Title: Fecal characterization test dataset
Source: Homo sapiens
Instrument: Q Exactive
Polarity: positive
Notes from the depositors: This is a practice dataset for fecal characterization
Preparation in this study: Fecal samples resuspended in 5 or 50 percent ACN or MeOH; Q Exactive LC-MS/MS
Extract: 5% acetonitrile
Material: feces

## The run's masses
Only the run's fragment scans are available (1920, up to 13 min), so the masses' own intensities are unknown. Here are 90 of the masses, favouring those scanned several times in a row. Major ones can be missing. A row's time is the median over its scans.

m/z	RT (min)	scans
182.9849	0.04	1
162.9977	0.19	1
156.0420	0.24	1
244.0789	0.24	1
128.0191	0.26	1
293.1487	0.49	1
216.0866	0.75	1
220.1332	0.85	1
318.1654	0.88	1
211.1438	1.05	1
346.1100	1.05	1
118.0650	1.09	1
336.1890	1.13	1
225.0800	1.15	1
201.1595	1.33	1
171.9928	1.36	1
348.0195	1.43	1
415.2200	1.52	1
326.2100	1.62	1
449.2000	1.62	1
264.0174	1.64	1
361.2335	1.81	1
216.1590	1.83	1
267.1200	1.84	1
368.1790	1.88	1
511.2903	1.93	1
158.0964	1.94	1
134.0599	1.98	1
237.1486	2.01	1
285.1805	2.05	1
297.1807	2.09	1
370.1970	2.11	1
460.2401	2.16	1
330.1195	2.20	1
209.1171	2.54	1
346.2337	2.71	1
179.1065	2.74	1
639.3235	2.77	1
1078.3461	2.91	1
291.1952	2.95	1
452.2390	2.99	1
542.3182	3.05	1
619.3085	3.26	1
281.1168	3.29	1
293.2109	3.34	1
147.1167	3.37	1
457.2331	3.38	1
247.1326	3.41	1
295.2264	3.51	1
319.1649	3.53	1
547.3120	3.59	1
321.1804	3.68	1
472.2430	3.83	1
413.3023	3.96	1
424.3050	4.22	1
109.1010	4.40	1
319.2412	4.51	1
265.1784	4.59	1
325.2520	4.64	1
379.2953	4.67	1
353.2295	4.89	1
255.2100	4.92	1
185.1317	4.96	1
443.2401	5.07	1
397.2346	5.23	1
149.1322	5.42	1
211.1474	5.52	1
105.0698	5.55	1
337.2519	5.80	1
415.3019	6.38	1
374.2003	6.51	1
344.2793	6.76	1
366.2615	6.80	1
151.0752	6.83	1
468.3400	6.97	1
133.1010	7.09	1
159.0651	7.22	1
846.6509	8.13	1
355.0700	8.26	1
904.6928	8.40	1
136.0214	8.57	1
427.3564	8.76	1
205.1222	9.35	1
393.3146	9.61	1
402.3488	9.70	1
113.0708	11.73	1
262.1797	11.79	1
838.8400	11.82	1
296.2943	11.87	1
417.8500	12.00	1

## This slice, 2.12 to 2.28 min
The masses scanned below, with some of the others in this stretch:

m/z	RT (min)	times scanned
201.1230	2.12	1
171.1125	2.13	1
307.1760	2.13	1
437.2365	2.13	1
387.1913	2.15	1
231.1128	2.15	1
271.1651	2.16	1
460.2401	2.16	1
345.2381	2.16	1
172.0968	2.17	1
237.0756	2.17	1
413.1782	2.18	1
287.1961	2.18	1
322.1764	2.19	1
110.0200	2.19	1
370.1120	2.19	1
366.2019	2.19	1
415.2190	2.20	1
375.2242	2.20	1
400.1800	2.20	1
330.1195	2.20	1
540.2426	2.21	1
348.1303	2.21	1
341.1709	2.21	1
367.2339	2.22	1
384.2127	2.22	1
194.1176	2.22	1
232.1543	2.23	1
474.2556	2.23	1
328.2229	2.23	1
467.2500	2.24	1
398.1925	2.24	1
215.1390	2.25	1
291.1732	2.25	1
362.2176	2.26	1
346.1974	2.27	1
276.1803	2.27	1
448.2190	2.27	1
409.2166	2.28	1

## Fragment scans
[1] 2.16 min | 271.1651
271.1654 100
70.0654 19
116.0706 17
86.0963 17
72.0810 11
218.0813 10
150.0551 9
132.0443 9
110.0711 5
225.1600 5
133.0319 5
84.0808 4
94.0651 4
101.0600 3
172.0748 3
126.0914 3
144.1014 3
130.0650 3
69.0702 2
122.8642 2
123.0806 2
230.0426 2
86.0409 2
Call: Likely formula C13H22N2O4 ([M+H]+, ion C13H23N2O4+). Estimated probability 0.85.
Ranked candidates for C13H22N2O4 [M+H]+: CC(=O)NC(CC(C)C)C(=O)N1CCCC1C(=O)O (29%) | other (71%)
Peak formulas, by exact mass: 69.0702 C5H9+ | 70.0654 C4H8N+ | 72.0810 C4H10N+ | 84.0808 C5H10N+ | 86.0963 C5H12N+ | 94.0651 C6H8N+ | 101.0600 C5H9O2+ | 116.0706 C5H10NO2+ | 123.0806 C8H11O+ | 126.0914 C7H12NO+ | 130.0650 C9H8N+ | 132.0443 C8H6NO+ | 144.1014 C7H14NO2+ | 172.0748 C11H10NO+ | 225.1600 C12H21N2O2+ (loss of CH2O2) | 271.1654 C13H23N2O4+ precursor

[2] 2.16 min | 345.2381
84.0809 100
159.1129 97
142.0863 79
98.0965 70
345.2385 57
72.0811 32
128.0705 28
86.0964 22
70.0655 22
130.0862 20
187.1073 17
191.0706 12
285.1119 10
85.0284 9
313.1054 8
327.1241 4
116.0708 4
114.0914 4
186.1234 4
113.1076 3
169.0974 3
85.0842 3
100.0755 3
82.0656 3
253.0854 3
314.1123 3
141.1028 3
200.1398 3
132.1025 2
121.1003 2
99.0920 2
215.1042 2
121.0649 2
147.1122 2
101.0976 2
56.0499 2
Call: Ranked ion formulas (unconfirmed): C17H33N2O5+, score 0.52. If right, neutral C17H32N2O5, [M+H]+. If C17H33N2O5+: assigned product ions: 187.1073 C8H15N2O3+, 159.1129 C7H15N2O2+, 142.0863 C7H12NO2+, 130.0862 C6H12NO2+, 128.0705 C6H10NO2+, 116.0708 C5H10NO2+, 98.0965 C6H12N+, 86.0964 C5H12N+, 85.0284 C4H5O2+, 84.0809 C5H10N+, 72.0811 C4H10N+, 70.0655 C4H8N+. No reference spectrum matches.

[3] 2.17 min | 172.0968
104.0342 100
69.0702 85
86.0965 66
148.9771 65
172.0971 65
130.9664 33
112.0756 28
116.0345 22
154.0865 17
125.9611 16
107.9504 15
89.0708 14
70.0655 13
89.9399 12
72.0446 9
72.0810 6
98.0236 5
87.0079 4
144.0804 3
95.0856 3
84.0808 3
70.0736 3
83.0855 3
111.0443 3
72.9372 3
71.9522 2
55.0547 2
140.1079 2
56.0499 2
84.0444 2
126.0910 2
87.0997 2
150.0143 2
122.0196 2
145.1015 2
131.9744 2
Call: Likely formula C8H13NO3 ([M+H]+, ion C8H14NO3+). Estimated probability 0.72.
Peak formulas, by exact mass: 69.0702 C5H9+ | 70.0655 C4H8N+ | 72.0446 C3H6NO+ | 72.0810 C4H10N+ | 86.0965 C5H12N+ (loss of C3H2O3) | 87.0079 C3H3O3+ (loss of C5H11N) | 98.0236 C4H4NO2+ (loss of C4H10O) | 104.0342 C3H6NO3+ (loss of C5H8) | 112.0756 C6H10NO+ (loss of C2H4O2) | 116.0345 C4H6NO3+ (loss of C4H8) | 154.0865 C8H12NO2+ (loss of H2O) | 172.0971 C8H14NO3+ precursor

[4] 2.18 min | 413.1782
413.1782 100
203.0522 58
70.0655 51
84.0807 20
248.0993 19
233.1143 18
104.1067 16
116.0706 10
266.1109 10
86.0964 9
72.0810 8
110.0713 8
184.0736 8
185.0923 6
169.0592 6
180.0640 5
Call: Tentative composition C16H30KN4O6+. Another ion of the same compound would help confirm this. Estimated probability 0.52.
Peak formulas, by exact mass: 70.0655 C4H8N+ | 72.0810 C4H10N+ | 84.0807 C5H10N+ | 86.0964 C5H12N+ | 104.1067 C5H14NO+ | 110.0713 C5H8N3+ | 116.0706 C5H10NO2+ | 185.0923 C8H13N2O3+ | 413.1782 C16H30KN4O6+ precursor

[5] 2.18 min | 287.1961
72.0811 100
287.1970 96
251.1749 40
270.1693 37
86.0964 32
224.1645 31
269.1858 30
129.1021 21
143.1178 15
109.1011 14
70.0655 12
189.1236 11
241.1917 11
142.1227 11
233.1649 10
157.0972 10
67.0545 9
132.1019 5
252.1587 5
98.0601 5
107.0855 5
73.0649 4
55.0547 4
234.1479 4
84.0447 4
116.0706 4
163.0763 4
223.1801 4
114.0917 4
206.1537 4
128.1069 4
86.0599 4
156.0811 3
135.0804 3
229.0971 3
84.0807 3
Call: Tentatively the lipid FA 10:2;O3 amide of putrescine (C14H26N2O4, [M+H]+). Estimated probability 0.72.
Peak formulas, by exact mass: 55.0547 C4H7+ | 67.0545 C5H7+ | 70.0655 C4H8N+ | 72.0811 C4H10N+ | 73.0649 C4H9O+ | 84.0447 C4H6NO+ | 86.0964 C5H12N+ | 98.0601 C5H8NO+ | 107.0855 C8H11+ | 109.1011 C8H13+ | 116.0706 C5H10NO2+ | 129.1021 C6H13N2O+ | 132.1019 C6H14NO2+ | 142.1227 C8H16NO+ | 143.1178 C7H15N2O+ | 157.0972 C7H13N2O2+ | 189.1236 C8H17N2O3+ (loss of C6H10O) | 224.1645 C13H22NO2+ (loss of CH5NO2) | 233.1649 C14H21N2O+ (loss of 3 H2O) | 234.1479 C14H20NO2+ (loss of 2 H2O + NH3) | 241.1917 C13H25N2O2+ (loss of CH2O2) | 251.1749 C14H23N2O2+ (loss of 2 H2O) | 252.1587 C14H22NO3+ (loss of H2O + NH3) | 269.1858 C14H25N2O3+ (loss of H2O) | 270.1693 C14H24NO4+ (loss of NH3) | 287.1970 C14H27N2O4+ precursor

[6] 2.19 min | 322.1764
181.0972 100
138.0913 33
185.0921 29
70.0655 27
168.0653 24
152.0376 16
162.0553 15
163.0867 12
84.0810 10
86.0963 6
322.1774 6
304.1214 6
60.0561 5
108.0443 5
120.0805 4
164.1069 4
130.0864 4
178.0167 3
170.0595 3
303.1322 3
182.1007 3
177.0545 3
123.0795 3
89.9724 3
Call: Tentative composition C16H24N3O4+. This spectrum alone may not be enough to confirm it. Estimated probability 0.66.
Peak formulas, by exact mass: 70.0655 C4H8N+ | 84.0810 C5H10N+ | 86.0963 C5H12N+ | 108.0443 C6H6NO+ | 120.0805 C8H10N+ | 138.0913 C8H12NO+ | 162.0553 C9H8NO2+ | 163.0867 C9H11N2O+ | 164.1069 C10H14NO+ | 168.0653 C8H10NO3+ | 181.0972 C9H13N2O2+ | 185.0921 C8H13N2O3+ | 322.1774 C16H24N3O4+ precursor

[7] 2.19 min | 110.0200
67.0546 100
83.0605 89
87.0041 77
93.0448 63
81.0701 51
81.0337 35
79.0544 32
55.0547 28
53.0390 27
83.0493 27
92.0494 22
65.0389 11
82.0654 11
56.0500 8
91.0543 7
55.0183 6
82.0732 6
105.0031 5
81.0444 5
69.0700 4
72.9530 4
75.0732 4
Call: Reads as inorganic or metal-containing ion. A better scan would help confirm this. Estimated probability 0.90.

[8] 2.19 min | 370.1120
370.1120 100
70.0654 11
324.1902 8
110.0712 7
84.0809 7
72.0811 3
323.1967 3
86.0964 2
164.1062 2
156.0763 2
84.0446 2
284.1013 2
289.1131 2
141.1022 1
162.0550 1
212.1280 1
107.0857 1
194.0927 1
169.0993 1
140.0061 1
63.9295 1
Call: Fragments with one fitting formula: 156.0763 C6H10N3O2+, 141.1022 C7H13N2O+, 110.0712 C5H8N3+, 107.0857 C8H11+, 86.0964 C5H12N+, 84.0809 C5H10N+, 84.0446 C4H6NO+, 72.0811 C4H10N+, 70.0654 C4H8N+. Formula: undetermined. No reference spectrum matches.

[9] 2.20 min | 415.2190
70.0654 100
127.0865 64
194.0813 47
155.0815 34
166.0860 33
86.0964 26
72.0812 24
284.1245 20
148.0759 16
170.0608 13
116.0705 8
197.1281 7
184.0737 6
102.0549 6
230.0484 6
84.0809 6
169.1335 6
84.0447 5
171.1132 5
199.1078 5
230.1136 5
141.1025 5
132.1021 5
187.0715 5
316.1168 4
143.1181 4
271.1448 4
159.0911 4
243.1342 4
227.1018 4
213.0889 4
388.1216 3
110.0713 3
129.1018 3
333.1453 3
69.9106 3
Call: Tentative composition C18H31N4O7+. Estimated probability 0.59.
Peak formulas, by exact mass: 70.0654 C4H8N+ | 72.0812 C4H10N+ | 84.0447 C4H6NO+ | 84.0809 C5H10N+ | 86.0964 C5H12N+ | 102.0549 C4H8NO2+ | 116.0705 C5H10NO2+ | 127.0865 C6H11N2O+ | 132.1021 C6H14NO2+ | 141.1025 C7H13N2O+ | 143.1181 C7H15N2O+ | 148.0759 C9H10NO+ | 155.0815 C7H11N2O2+ | 159.0911 C10H11N2+ | 166.0860 C9H12NO2+ | 169.1335 C9H17N2O+ | 170.0608 C11H8NO+ | 171.1132 C8H15N2O2+ | 187.0715 C7H11N2O4+ | 194.0813 C10H12NO3+ | 197.1281 C10H17N2O2+ | 199.1078 C9H15N2O3+ | 230.1136 C9H16N3O4+ | 243.1342 C11H19N2O4+ | 271.1448 C16H19N2O2+ | 284.1245 C12H18N3O5+

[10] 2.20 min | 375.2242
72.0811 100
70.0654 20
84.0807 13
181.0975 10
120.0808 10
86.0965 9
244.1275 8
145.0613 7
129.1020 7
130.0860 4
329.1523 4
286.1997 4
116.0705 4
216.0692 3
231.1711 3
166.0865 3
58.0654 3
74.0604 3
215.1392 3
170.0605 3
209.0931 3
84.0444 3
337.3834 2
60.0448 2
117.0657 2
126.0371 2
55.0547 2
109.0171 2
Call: Likely formula C16H30N4O6 ([M+H]+, ion C16H31N4O6+). Estimated probability 0.87.
Peak formulas, by exact mass: 70.0654 C4H8N+ | 72.0811 C4H10N+ | 84.0807 C5H10N+ | 86.0965 C5H12N+ | 120.0808 C8H10N+ | 129.1020 C6H13N2O+ | 130.0860 C6H12NO2+ | 145.0613 C5H9N2O3+ | 181.0975 C9H13N2O2+

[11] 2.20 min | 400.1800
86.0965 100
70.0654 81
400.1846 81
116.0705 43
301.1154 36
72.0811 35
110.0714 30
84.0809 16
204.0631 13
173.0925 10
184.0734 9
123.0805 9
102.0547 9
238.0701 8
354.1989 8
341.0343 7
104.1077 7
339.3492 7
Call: Fragments with one fitting formula: 123.0805 C8H11O+, 116.0705 C5H10NO2+, 110.0714 C5H8N3+, 104.1077 C5H14NO+, 102.0547 C4H8NO2+, 86.0965 C5H12N+, 84.0809 C5H10N+, 72.0811 C4H10N+, 70.0654 C4H8N+. Formula: undetermined. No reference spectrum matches.

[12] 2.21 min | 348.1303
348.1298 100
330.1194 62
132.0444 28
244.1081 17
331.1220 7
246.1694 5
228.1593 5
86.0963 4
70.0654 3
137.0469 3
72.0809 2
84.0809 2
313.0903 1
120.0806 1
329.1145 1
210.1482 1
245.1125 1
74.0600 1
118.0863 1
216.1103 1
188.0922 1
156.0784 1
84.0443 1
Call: Mass differences fit H2O to 330.1194. Fragments with one fitting formula: 86.0963 C5H12N+, 70.0654 C4H8N+. Formula: undetermined. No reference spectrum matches.

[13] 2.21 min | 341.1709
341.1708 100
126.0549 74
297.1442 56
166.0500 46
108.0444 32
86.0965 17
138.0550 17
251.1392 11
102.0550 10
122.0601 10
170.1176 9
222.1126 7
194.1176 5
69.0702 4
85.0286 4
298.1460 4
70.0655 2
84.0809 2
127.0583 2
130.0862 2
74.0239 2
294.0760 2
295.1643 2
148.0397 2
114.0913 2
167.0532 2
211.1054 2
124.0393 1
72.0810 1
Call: Reads as metal adduct ion. Estimated probability 0.56.

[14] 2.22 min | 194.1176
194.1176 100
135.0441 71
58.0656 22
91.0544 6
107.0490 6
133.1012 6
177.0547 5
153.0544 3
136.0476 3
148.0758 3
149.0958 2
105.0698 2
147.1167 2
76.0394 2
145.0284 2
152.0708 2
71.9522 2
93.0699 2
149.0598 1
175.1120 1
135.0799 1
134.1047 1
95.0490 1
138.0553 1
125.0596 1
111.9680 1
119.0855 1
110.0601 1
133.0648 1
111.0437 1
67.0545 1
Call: [M]+ of C11H16NO2; a weak lead is (4-carboxyphenyl)methyl-trimethylazanium, C[N+](C)(C)Cc1ccc(C(=O)O)cc1 or something close to it. Estimated probability 0.51.
Ranked candidates for C11H16NO2 [M]+: (4-carboxyphenyl)methyl-trimethylazanium, C[N+](C)(C)Cc1ccc(C(=O)O)cc1 (33%) | (3-carboxyphenyl)methyl-trimethylazanium, C[N+](C)(C)Cc1cccc(C(=O)O)c1 (6%) | other (61%)
Peak formulas, by exact mass: 58.0656 C3H8N+ | 91.0544 C7H7+ | 107.0490 C7H7O+ (loss of C4H9NO) | 133.1012 C10H13+ (loss of CH3NO2) | 135.0441 C8H7O2+ (loss of C3H9N) | 194.1176 C11H16NO2+ precursor

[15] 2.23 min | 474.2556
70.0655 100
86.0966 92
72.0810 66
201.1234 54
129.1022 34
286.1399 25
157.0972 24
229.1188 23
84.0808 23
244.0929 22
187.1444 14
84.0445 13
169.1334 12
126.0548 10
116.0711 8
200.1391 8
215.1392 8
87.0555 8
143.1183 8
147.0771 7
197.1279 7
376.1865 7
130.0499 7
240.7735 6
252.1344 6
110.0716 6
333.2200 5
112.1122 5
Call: Tentative composition C20H36N5O8+. Estimated probability 0.50.
Peak formulas, by exact mass: 70.0655 C4H8N+ | 72.0810 C4H10N+ | 84.0445 C4H6NO+ | 84.0808 C5H10N+ | 86.0966 C5H12N+ | 87.0555 C3H7N2O+ | 110.0716 C5H8N3+ | 112.1122 C7H14N+ | 116.0711 C5H10NO2+ | 126.0548 C6H8NO2+ | 129.1022 C6H13N2O+ | 130.0499 C5H8NO3+ | 143.1183 C7H15N2O+ | 147.0771 C5H11N2O3+ | 157.0972 C7H13N2O2+ | 169.1334 C9H17N2O+ | 187.1444 C9H19N2O2+ | 197.1279 C10H17N2O2+ | 200.1391 C9H18N3O2+ | 201.1234 C9H17N2O3+ | 215.1392 C10H19N2O3+ | 229.1188 C10H17N2O4+ | 244.0929 C9H14N3O5+ | 252.1344 C12H18N3O3+ | 286.1399 C12H20N3O5+ | 376.1865 C19H26N3O5+

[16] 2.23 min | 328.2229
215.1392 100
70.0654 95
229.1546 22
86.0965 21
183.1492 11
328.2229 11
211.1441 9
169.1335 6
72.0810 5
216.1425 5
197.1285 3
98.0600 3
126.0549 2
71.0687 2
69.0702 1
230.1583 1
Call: Likely formula C16H29N3O4 ([M+H]+, ion C16H30N3O4+). Estimated probability 1.00. Class: Carboxylic acids and derivatives.
Ranked candidates for C16H29N3O4 [M+H]+: Ile-Pro-Val, CCC(C)C(N)C(=O)N1CCCC1C(=O)NC(C(=O)O)C(C)C (28%) | Leu-Pro-Val, CC(C)CC(N)C(=O)N1CCCC1C(=O)NC(C(=O)O)C(C)C (10%) | CCC(C)C(NC(=O)C1CCCN1C(=O)C(N)C(C)C)C(=O)O (3%) | other (59%)
Peak formulas, by exact mass: 70.0654 C4H8N+ | 72.0810 C4H10N+ | 86.0965 C5H12N+ | 169.1335 C9H17N2O+ | 183.1492 C10H19N2O+ | 211.1441 C11H19N2O2+ | 215.1392 C10H19N2O3+ | 229.1546 C11H21N2O3+ (loss of C5H9NO) | 328.2229 C16H30N3O4+ precursor

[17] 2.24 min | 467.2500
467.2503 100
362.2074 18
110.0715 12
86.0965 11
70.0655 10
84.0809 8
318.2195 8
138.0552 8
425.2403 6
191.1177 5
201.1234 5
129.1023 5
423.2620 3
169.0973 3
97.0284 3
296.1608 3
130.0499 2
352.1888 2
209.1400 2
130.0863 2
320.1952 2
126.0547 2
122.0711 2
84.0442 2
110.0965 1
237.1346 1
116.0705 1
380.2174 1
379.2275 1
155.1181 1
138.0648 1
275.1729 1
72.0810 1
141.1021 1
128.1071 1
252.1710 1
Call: Tentative composition C22H35N4O7+. Estimated probability 0.72.
Peak formulas, by exact mass: 70.0655 C4H8N+ | 72.0810 C4H10N+ | 84.0442 C4H6NO+ | 84.0809 C5H10N+ | 86.0965 C5H12N+ | 97.0284 C5H5O2+ | 110.0715 C5H8N3+ | 110.0965 C7H12N+ | 116.0705 C5H10NO2+ | 122.0711 C6H8N3+ | 126.0547 C6H8NO2+ | 128.1071 C7H14NO+ | 129.1023 C6H13N2O+ | 130.0499 C5H8NO3+ | 130.0863 C6H12NO2+ | 138.0552 C7H8NO2+ | 141.1021 C7H13N2O+ | 155.1181 C8H15N2O+ | 169.0973 C8H13N2O2+ | 191.1177 C11H15N2O+ | 201.1234 C9H17N2O3+ | 209.1400 C10H17N4O+ | 237.1346 C11H17N4O2+ | 252.1710 C13H22N3O2+ | 296.1608 C14H22N3O4+ | 318.2195 C20H30O3+• | 362.2074 C19H28N3O4+ | 380.2174 C19H30N3O5+ (loss of C3H5NO2) | 423.2620 C21H35N4O5+ (loss of CO2) | 425.2403 C20H33N4O6+ (loss of C2H2O) | 467.2503 C22H35N4O7+ precursor

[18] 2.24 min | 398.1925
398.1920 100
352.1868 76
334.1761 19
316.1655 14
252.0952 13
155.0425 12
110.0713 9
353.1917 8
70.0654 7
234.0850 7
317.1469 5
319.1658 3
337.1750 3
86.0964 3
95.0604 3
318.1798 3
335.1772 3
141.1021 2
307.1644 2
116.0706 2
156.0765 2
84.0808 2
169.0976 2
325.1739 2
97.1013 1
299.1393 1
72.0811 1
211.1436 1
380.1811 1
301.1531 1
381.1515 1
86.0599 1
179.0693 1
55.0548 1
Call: Tentative composition C18H28N3O7+. Estimated probability 0.64.
Peak formulas, by exact mass: 70.0654 C4H8N+ | 110.0713 C5H8N3+ | 316.1655 C17H22N3O3+ | 319.1658 C17H23N2O4+ (loss of CH5NO3) | 334.1761 C17H24N3O4+ (loss of CH2O2 + H2O) | 337.1750 C17H25N2O5+ (loss of CH3NO2) | 352.1868 C17H26N3O5+ (loss of CH2O2) | 398.1920 C18H28N3O7+ precursor

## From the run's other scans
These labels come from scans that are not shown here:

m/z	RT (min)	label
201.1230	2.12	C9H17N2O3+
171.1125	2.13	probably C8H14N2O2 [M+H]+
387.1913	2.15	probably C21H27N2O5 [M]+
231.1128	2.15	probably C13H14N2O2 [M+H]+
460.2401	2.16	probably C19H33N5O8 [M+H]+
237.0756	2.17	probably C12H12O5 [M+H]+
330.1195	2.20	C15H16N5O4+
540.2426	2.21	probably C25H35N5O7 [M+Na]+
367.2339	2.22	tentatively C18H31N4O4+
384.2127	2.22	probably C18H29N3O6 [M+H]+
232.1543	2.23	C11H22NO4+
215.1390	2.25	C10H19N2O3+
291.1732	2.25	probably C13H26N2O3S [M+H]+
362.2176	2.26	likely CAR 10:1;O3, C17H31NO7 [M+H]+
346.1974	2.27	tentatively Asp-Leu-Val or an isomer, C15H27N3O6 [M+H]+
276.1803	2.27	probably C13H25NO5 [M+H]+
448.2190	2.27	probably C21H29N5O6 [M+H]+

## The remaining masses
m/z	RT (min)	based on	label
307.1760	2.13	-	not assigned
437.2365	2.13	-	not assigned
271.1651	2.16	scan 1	probably C13H22N2O4 [M+H]+
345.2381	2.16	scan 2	not assigned
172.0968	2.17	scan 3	probably C8H13NO3 [M+H]+
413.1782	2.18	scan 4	tentatively C16H30KN4O6+
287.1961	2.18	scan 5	tentatively FA 10:2;O3 amide of putrescine, C14H26N2O4 [M+H]+
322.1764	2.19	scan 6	tentatively C16H24N3O4+
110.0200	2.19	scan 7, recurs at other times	probably an inorganic or metal-containing ion (perhaps background, or a peak's tail)
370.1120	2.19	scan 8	not assigned
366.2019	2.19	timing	probably [M+H-H2O]+ of the molecule that gives 384.2127 (C18H29N3O6)
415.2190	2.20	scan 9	tentatively C18H31N4O7+
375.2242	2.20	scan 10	probably C16H30N4O6 [M+H]+
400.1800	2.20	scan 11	not assigned
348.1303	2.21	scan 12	not assigned
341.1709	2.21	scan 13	probably a metal adduct ion
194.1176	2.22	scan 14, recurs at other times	tentatively (4-carboxyphenyl)methyl-trimethylazanium or an isomer, C11H16NO2 [M]+, usually a lab contaminant (perhaps background, or a peak's tail)
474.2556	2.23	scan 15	tentatively C20H36N5O8+
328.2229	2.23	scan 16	probably C16H29N3O4 [M+H]+
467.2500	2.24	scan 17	tentatively C22H35N4O7+
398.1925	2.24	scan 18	tentatively C18H28N3O7+
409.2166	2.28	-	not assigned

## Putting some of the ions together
- At 2.22 min, 2 masses probably come from one molecule, C18H29N3O6: 384.2127 [M+H]+ and 366.2019 [M+H-H2O]+.